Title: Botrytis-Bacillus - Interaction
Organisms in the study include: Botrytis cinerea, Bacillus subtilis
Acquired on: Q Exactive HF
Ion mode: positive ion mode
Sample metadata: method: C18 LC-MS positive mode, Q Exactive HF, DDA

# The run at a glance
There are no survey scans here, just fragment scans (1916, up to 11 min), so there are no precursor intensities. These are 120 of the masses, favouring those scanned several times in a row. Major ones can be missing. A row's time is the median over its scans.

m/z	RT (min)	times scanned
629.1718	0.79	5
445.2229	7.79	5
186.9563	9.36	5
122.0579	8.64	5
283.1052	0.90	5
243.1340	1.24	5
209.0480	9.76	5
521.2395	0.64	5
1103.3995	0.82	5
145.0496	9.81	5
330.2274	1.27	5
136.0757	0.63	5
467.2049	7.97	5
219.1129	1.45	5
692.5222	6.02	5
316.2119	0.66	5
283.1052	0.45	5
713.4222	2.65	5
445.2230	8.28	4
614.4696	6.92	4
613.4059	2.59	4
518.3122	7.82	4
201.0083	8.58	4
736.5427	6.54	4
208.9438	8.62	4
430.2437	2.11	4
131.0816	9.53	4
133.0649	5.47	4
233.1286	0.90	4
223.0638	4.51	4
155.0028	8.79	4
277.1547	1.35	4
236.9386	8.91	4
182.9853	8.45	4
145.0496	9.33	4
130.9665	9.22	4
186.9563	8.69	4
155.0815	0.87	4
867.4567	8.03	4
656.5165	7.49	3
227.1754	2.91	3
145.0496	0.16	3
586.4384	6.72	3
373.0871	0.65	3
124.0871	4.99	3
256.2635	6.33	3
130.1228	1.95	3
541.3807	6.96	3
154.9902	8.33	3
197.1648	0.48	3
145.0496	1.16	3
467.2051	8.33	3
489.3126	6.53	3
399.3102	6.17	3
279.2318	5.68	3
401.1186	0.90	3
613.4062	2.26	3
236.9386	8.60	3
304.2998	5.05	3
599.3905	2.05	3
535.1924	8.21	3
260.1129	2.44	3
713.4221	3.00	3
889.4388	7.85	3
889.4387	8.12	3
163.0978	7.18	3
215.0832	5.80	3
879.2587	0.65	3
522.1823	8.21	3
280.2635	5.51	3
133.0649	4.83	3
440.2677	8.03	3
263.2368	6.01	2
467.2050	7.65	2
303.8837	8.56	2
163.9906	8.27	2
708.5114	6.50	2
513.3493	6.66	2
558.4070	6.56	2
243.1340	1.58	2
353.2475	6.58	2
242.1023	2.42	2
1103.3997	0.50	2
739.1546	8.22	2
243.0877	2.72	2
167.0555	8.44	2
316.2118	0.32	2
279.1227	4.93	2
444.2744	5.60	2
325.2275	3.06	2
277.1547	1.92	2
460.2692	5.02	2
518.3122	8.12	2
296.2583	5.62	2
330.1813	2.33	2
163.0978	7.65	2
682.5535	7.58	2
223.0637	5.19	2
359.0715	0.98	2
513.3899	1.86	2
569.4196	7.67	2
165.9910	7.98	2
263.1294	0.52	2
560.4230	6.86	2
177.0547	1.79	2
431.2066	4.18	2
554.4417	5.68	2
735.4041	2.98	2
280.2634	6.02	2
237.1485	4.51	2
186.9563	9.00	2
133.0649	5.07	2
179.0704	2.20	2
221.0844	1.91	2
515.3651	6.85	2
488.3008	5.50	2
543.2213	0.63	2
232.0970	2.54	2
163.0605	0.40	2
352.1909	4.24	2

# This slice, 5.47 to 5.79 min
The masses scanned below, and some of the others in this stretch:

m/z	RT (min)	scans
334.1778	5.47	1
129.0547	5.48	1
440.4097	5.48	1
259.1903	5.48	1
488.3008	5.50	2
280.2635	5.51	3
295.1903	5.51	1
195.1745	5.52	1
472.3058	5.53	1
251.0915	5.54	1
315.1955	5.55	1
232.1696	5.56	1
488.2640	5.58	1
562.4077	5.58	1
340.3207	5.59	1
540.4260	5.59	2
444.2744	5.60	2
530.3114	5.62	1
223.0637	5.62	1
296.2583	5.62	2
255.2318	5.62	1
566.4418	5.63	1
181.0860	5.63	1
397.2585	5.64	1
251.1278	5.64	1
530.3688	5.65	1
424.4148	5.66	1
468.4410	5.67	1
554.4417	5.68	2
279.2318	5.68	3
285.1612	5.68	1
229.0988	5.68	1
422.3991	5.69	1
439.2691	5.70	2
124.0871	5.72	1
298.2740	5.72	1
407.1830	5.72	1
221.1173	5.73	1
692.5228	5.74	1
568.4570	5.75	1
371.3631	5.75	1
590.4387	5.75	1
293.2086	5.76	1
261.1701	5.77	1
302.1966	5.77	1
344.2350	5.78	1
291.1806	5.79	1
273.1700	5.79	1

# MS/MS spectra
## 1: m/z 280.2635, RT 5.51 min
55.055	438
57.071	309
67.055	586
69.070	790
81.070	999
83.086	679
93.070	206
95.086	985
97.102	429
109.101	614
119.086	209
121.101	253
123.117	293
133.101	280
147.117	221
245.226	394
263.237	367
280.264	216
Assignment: Tentatively the lipid FA 18:2 amide (C18H33NO, [M+H]+).
Peak assignments:
55.055: C4H7+
57.071: C4H9+
67.055: C5H7+
69.070: C5H9+
81.070: C6H9+
83.086: C6H11+
93.070: C7H9+
95.086: C7H11+
97.102: C7H13+
109.101: C8H13+
119.086: C9H11+
121.101: C9H13+
123.117: C9H15+
133.101: C10H13+
147.117: C11H15+
245.226: C18H29+ (H2O + NH3 lost)
263.237: C18H31O+ (NH3 lost)
280.264: C18H34NO+ precursor

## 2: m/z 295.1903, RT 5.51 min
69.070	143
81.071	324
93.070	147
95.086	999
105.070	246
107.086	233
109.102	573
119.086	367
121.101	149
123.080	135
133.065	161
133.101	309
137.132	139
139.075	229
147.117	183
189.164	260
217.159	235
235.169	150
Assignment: Likely formula C17H26O4 ([M+H]+, ion C17H27O4+).
Peak assignments:
69.070: C5H9+
81.071: C6H9+
93.070: C7H9+
95.086: C7H11+
105.070: C8H9+
107.086: C8H11+
109.102: C8H13+
119.086: C9H11+
121.101: C9H13+
123.080: C8H11O+
133.065: C9H9O+
133.101: C10H13+
137.132: C10H17+
139.075: C8H11O2+
147.117: C11H15+
189.164: C14H21+
217.159: C15H21O+ (C2H6O3 lost)
235.169: C15H23O2+ (C2H4O2 lost)

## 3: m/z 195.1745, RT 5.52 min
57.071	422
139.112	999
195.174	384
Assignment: Likely formula C13H22O ([M+H]+, ion C13H23O+).
Peak assignments:
57.071: C4H9+
139.112: C9H15O+ (C4H8 lost)
195.174: C13H23O+ precursor

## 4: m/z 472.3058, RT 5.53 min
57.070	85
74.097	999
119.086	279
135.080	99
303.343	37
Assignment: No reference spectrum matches. Formula candidates: C28H42NO5+, score 0.77. Assuming C28H42NO5+: fragment formulas: 135.080 C9H11O+, 119.086 C9H11+, 74.097 C4H12N+, 57.070 C4H9+.

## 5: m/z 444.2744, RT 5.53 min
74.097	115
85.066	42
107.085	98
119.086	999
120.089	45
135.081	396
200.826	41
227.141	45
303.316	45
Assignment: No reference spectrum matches. No confident formula. Small ions: 135.081 C9H11O+, 119.086 C9H11+, 107.085 C8H11+, 74.097 C4H12N+.

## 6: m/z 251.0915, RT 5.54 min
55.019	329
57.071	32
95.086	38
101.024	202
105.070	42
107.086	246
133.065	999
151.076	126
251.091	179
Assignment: Ion formula C13H15O5+; adduct and structure open.
Peak assignments:
55.019: C3H3O+
101.024: C4H5O3+
105.070: C8H9+
107.086: C8H11+
133.065: C9H9O+
151.076: C9H11O2+
251.091: C13H15O5+ precursor

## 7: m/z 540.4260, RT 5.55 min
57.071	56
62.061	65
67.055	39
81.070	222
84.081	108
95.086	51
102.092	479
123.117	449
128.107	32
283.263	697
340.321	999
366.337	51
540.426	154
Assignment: Ion formula C31H58NO6+; adduct and structure open. Likely class: Fatty Acyls.
Peak assignments:
57.071: C4H9+
62.061: C2H8NO+
81.070: C6H9+
84.081: C5H10N+
95.086: C7H11+
102.092: C5H12NO+
123.117: C9H15+
283.263: C18H35O2+
340.321: C21H42NO2+
366.337: C23H44NO2+
540.426: C31H58NO6+ precursor

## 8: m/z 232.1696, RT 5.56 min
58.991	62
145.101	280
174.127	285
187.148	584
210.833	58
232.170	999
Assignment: Ion formula C15H22NO+; adduct and structure open.
Peak assignments:
145.101: C11H13+ (C4H9NO lost)
174.127: C12H16N+ (C3H6O lost)
187.148: C14H19+ (CH3NO lost)
232.170: C15H22NO+ precursor

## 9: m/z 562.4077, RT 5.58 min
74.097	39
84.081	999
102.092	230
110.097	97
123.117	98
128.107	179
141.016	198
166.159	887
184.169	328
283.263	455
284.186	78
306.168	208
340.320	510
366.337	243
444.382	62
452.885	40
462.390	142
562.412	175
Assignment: Likely formula C31H57NO6 ([M+Na]+, ion C31H57NNaO6+). Likely class: Fatty Acyls.
Peak assignments:
84.081: C5H10N+
102.092: C5H12NO+
110.097: C7H12N+
123.117: C9H15+
128.107: C7H14NO+
141.016: C4H6NaO4+
166.159: C11H20N+
184.169: C11H22NO+
283.263: C18H35O2+
284.186: C15H26NO4+
306.168: C15H25NNaO4+
366.337: C23H44NO2+
444.382: C27H51NNaO2+
562.412: C31H57NNaO6+ precursor
Structure candidates for C31H57NO6 [M+Na]+, most likely first:
CCCCCCCCCCCCCCCC(=O)OCCN1C(C)(C)CC(OC(=O)CCC(=O)O)CC1(C)C (in silico) 19%
other 81%

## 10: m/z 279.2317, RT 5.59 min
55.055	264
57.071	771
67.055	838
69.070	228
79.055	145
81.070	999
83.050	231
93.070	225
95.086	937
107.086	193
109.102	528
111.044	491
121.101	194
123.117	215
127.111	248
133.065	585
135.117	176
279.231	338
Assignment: Ion formula C18H31O2+; adduct and structure open.
Peak assignments:
55.055: C4H7+
57.071: C4H9+
67.055: C5H7+
69.070: C5H9+
79.055: C6H7+
81.070: C6H9+
83.050: C5H7O+
93.070: C7H9+
95.086: C7H11+
107.086: C8H11+
109.102: C8H13+
111.044: C6H7O2+
121.101: C9H13+
123.117: C9H15+
127.111: C8H15O+
133.065: C9H9O+
135.117: C10H15+
279.231: C18H31O2+ precursor

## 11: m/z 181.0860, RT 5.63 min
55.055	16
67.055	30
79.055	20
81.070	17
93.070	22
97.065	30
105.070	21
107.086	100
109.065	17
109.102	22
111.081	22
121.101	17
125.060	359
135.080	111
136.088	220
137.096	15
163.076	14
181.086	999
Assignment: Ion formula C10H13O3+; adduct and structure open. Possibly formed in the source.
Peak assignments:
55.055: C4H7+
67.055: C5H7+
79.055: C6H7+
81.070: C6H9+
93.070: C7H9+ (C3H4O3 lost)
97.065: C6H9O+ (C4H4O2 lost)
105.070: C8H9+ (C2H4O3 lost)
107.086: C8H11+ (C2H2O3 lost)
109.065: C7H9O+ (C3H4O2 lost)
109.102: C8H13+ (C2O3 lost)
111.081: C7H11O+ (C3H2O2 lost)
125.060: C7H9O2+ (C3H4O lost)
135.080: C9H11O+ (CH2O2 lost)
136.088: C9H12O+•
137.096: C9H13O+ (CO2 lost)
181.086: C10H13O3+ precursor

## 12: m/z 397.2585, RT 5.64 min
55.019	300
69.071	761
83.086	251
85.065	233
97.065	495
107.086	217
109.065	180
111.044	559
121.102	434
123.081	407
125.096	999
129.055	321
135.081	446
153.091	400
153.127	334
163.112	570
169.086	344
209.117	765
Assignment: Likely formula C22H36O6 ([M+H]+, ion C22H37O6+).
Peak assignments:
55.019: C3H3O+
69.071: C5H9+
83.086: C6H11+
85.065: C5H9O+
97.065: C6H9O+
107.086: C8H11+
109.065: C7H9O+
111.044: C6H7O2+
121.102: C9H13+
123.081: C8H11O+
125.096: C8H13O+
129.055: C6H9O3+
135.081: C9H11O+
153.091: C9H13O2+
153.127: C10H17O+
163.112: C11H15O+
169.086: C9H13O3+
209.117: C12H17O3+

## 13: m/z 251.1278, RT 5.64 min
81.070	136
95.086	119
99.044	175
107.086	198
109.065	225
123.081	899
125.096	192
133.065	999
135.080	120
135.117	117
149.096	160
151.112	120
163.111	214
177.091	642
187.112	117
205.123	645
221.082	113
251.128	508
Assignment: Level 3: related to the [M+H]+ ion of 1,2-Dihydro-alpha-santonin, CC1=C2C3OC(=O)C(C)C3CCC2(C)CCC1=O, with +O -CH2 (+1.9793 Da). That gives C14H18O4 ([M+H]+). The formula is firmer than the structure.
Peak assignments:
81.070: C6H9+
95.086: C7H11+
99.044: C5H7O2+
107.086: C8H11+
109.065: C7H9O+
123.081: C8H11O+
133.065: C9H9O+
135.080: C9H11O+
135.117: C10H15+
149.096: C10H13O+
151.112: C10H15O+
163.111: C11H15O+ (C3H4O3 lost)
177.091: C11H13O2+ (C3H6O2 lost)
187.112: C13H15O+ (CH2O2 + H2O lost)
205.123: C13H17O2+ (CH2O2 lost)
251.128: C14H19O4+ precursor

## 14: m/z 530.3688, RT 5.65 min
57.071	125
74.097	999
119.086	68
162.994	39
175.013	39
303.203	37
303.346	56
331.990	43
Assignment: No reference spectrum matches. No confident formula. Small ions: 119.086 C9H11+, 74.097 C4H12N+.

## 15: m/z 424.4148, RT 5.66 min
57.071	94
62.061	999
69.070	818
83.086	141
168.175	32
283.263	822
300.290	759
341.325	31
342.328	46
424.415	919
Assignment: Likely formula C27H53NO2 ([M+H]+, ion C27H54NO2+). Likely class: Fatty Acyls.
Peak assignments:
57.071: C4H9+
62.061: C2H8NO+
69.070: C5H9+
83.086: C6H11+
283.263: C18H35O2+
300.290: C18H38NO2+
424.415: C27H54NO2+ precursor
Structure candidates for C27H53NO2 [M+H]+, most likely first:
CCCCCCCCCCCCCCCC(=O)OCCN1C(C)(C)CCCC1(C)C (in silico) 19%
other 81%

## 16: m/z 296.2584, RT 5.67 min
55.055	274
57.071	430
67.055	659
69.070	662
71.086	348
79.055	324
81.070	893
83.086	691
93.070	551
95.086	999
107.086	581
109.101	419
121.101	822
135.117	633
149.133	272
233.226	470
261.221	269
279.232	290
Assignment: Ion formula C18H34NO2+; adduct and structure open.
Peak assignments:
55.055: C4H7+
57.071: C4H9+
67.055: C5H7+
69.070: C5H9+
71.086: C5H11+
79.055: C6H7+
81.070: C6H9+
83.086: C6H11+
93.070: C7H9+
95.086: C7H11+
107.086: C8H11+
109.101: C8H13+
121.101: C9H13+
135.117: C10H15+
149.133: C11H17+
233.226: C17H29+ (CH5NO2 lost)
261.221: C18H29O+ (H2O + NH3 lost)
279.232: C18H31O2+ (NH3 lost)

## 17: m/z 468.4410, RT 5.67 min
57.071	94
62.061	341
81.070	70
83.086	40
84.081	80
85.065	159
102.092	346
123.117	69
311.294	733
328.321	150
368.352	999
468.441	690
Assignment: [M+H]+ of C29H57NO3; probably CCCCCCCCCCCCCCCCCC(=O)OCCN1C(C)(C)CC(O)CC1(C)C or a near isomer. Likely class: Fatty Acyls.
Peak assignments:
57.071: C4H9+
62.061: C2H8NO+
81.070: C6H9+
83.086: C6H11+
84.081: C5H10N+
85.065: C5H9O+
102.092: C5H12NO+
123.117: C9H15+
328.321: C20H42NO2+
368.352: C23H46NO2+
468.441: C29H58NO3+ precursor

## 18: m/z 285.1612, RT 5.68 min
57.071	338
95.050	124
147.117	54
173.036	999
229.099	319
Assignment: Likely formula C15H25O3P ([M+H]+, ion C15H26O3P+). Likely class: Benzene and substituted derivatives.
Peak assignments:
57.071: C4H9+
147.117: C11H15+
173.036: C7H10O3P+
229.099: C11H18O3P+ (C4H8 lost)
Structure candidates for C15H25O3P [M+H]+, most likely first:
(2,4-ditert-butylphenoxy)-methylphosphinic acid, CC(C)(C)c1ccc(OP(C)(=O)O)c(C(C)(C)C)c1 32%
(2,4-ditert-butylphenyl) methyl hydrogen phosphite, COP(O)Oc1ccc(C(C)(C)C)cc1C(C)(C)C 18%
other 50%

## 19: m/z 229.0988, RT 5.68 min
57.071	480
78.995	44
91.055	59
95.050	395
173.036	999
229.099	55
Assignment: Likely formula C11H17O3P ([M+H]+, ion C11H18O3P+). Likely class: Benzene and substituted derivatives.
Peak assignments:
57.071: C4H9+
91.055: C7H7+
173.036: C7H10O3P+ (C4H8 lost)
229.099: C11H18O3P+ precursor
Structure candidates for C11H17O3P [M+H]+, most likely first:
(4-tert-butylphenoxy)-methylphosphinic acid, CC(C)(C)c1ccc(OP(C)(=O)O)cc1 10%
[butoxy(methyl)phosphoryl]oxybenzene, CCCCOP(C)(=O)Oc1ccccc1 5%
other 85%

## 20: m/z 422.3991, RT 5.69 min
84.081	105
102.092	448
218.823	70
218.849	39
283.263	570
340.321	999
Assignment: Ion formula C27H52NO2+; adduct and structure open.
Peak assignments:
84.081: C5H10N+
102.092: C5H12NO+
283.263: C18H35O2+
340.321: C21H42NO2+ (C6H10 lost)

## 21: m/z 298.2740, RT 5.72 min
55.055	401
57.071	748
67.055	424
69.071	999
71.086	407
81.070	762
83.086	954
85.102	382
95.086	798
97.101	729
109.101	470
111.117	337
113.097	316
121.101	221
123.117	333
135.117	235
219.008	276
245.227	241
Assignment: Ion formula C18H36NO2+; adduct and structure open.
Peak assignments:
55.055: C4H7+
57.071: C4H9+
67.055: C5H7+
69.071: C5H9+
71.086: C5H11+
81.070: C6H9+
83.086: C6H11+
85.102: C6H13+
95.086: C7H11+
97.101: C7H13+
109.101: C8H13+
111.117: C8H15+
113.097: C7H13O+
121.101: C9H13+
123.117: C9H15+
135.117: C10H15+
245.227: C18H29+ (2 H2O + NH3 lost)

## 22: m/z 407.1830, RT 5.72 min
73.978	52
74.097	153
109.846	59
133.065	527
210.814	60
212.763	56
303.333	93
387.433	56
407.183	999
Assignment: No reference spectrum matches. No confident formula. Small ions: 74.097 C4H12N+.

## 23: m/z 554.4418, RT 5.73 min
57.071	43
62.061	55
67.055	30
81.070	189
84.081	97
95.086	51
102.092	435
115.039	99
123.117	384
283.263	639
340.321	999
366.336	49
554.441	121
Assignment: Ion formula C32H60NO6+; adduct and structure open. Likely class: Fatty Acyls.
Peak assignments:
57.071: C4H9+
62.061: C2H8NO+
81.070: C6H9+
84.081: C5H10N+
95.086: C7H11+
102.092: C5H12NO+
115.039: C5H7O3+
123.117: C9H15+
283.263: C18H35O2+
340.321: C21H42NO2+
366.336: C23H44NO2+
554.441: C32H60NO6+ precursor

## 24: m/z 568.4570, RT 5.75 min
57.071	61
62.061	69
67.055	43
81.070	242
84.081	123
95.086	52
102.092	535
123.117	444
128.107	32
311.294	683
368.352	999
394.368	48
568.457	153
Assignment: Ion formula C33H62NO6+; adduct and structure open. Likely class: Fatty Acyls.
Peak assignments:
57.071: C4H9+
62.061: C2H8NO+
67.055: C5H7+
81.070: C6H9+
84.081: C5H10N+
95.086: C7H11+
102.092: C5H12NO+
123.117: C9H15+
311.294: C20H39O2+
368.352: C23H46NO2+
394.368: C25H48NO2+
568.457: C33H62NO6+ precursor

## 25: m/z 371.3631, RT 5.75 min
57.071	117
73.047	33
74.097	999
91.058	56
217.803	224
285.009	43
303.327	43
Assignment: Ion formula probably C22H47N2O2+.
Peak assignments:
57.071: C4H9+
74.097: C4H12N+

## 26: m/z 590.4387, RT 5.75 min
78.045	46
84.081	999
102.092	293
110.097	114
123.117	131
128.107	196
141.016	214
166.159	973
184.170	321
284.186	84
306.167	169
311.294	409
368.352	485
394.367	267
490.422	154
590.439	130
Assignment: Likely formula C33H61NO6 ([M+Na]+, ion C33H61NNaO6+). Likely class: Fatty Acyls. This ion alone may not settle the call.
Peak assignments:
84.081: C5H10N+
102.092: C5H12NO+
110.097: C7H12N+
123.117: C9H15+
128.107: C7H14NO+
141.016: C4H6NaO4+
166.159: C11H20N+
184.170: C11H22NO+
284.186: C15H26NO4+
394.367: C23H49NNaO2+
590.439: C33H61NNaO6+ precursor

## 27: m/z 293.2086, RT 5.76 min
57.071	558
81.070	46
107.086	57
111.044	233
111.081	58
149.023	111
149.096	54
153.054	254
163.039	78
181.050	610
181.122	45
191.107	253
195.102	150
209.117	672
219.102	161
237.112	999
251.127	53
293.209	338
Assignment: Ion formula probably C16H30NaO3+. This ion alone may not settle the call. Some main peaks are unassigned, so the spectrum may be mixed.

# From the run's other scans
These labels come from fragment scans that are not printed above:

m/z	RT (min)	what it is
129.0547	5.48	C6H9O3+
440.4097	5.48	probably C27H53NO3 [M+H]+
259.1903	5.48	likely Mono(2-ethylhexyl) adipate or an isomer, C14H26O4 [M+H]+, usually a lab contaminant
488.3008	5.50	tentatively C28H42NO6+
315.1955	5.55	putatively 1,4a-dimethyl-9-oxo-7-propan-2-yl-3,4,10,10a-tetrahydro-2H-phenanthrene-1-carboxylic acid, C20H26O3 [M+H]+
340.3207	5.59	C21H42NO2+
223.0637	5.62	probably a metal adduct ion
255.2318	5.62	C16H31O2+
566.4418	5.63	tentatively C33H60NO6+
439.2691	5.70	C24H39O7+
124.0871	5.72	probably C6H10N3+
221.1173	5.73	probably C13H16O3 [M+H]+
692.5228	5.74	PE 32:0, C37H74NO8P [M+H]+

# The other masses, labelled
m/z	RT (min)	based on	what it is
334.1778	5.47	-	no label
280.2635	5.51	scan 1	tentatively FA 18:2 amide, C18H33NO [M+H]+
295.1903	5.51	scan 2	probably C17H26O4 [M+H]+
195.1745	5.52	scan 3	probably C13H22O [M+H]+
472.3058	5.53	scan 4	no label
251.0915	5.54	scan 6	C13H15O5+
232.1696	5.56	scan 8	C15H22NO+
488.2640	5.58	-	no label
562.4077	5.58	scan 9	probably C31H57NO6 [M+Na]+
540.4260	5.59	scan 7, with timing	probably [M+H]+ of the molecule that gives 562.4077 (C31H57NO6)
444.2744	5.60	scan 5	no label
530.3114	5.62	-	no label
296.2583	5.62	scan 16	C18H34NO2+
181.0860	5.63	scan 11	C10H13O3+
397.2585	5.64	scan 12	probably C22H36O6 [M+H]+
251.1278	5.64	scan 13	probably C14H18O4 [M+H]+
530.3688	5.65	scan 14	no label
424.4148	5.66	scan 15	probably C27H53NO2 [M+H]+
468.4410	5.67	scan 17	likely CCCCCCCCCCCCCCCCCC(=O)OCCN1C(C)(C)CC(O)CC1(C)C or an isomer, C29H57NO3 [M+H]+, usually a lab contaminant
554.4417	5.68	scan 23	C32H60NO6+
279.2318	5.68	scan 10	C18H31O2+
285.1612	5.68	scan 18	probably C15H25O3P [M+H]+
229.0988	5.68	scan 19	probably C11H17O3P [M+H]+
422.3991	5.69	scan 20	C27H52NO2+
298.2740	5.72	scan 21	C18H36NO2+
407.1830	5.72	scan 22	no label
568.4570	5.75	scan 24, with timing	probably [M+H]+ of the molecule that gives 590.4387 (C33H61NO6)
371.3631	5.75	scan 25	tentatively C22H47N2O2+
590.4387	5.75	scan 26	probably C33H61NO6 [M+Na]+
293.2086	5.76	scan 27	tentatively C16H30NaO3+ (the spectrum may be mixed)
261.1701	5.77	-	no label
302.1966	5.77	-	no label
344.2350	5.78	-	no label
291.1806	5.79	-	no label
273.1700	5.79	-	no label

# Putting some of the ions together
- At 5.58 min, 2 masses probably come from one molecule, C31H57NO6: 562.4077 [M+Na]+ and 540.4260 [M+H]+.
- At 5.75 min, 2 masses probably come from one molecule, C33H61NO6: 590.4387 [M+Na]+ and 568.4570 [M+H]+.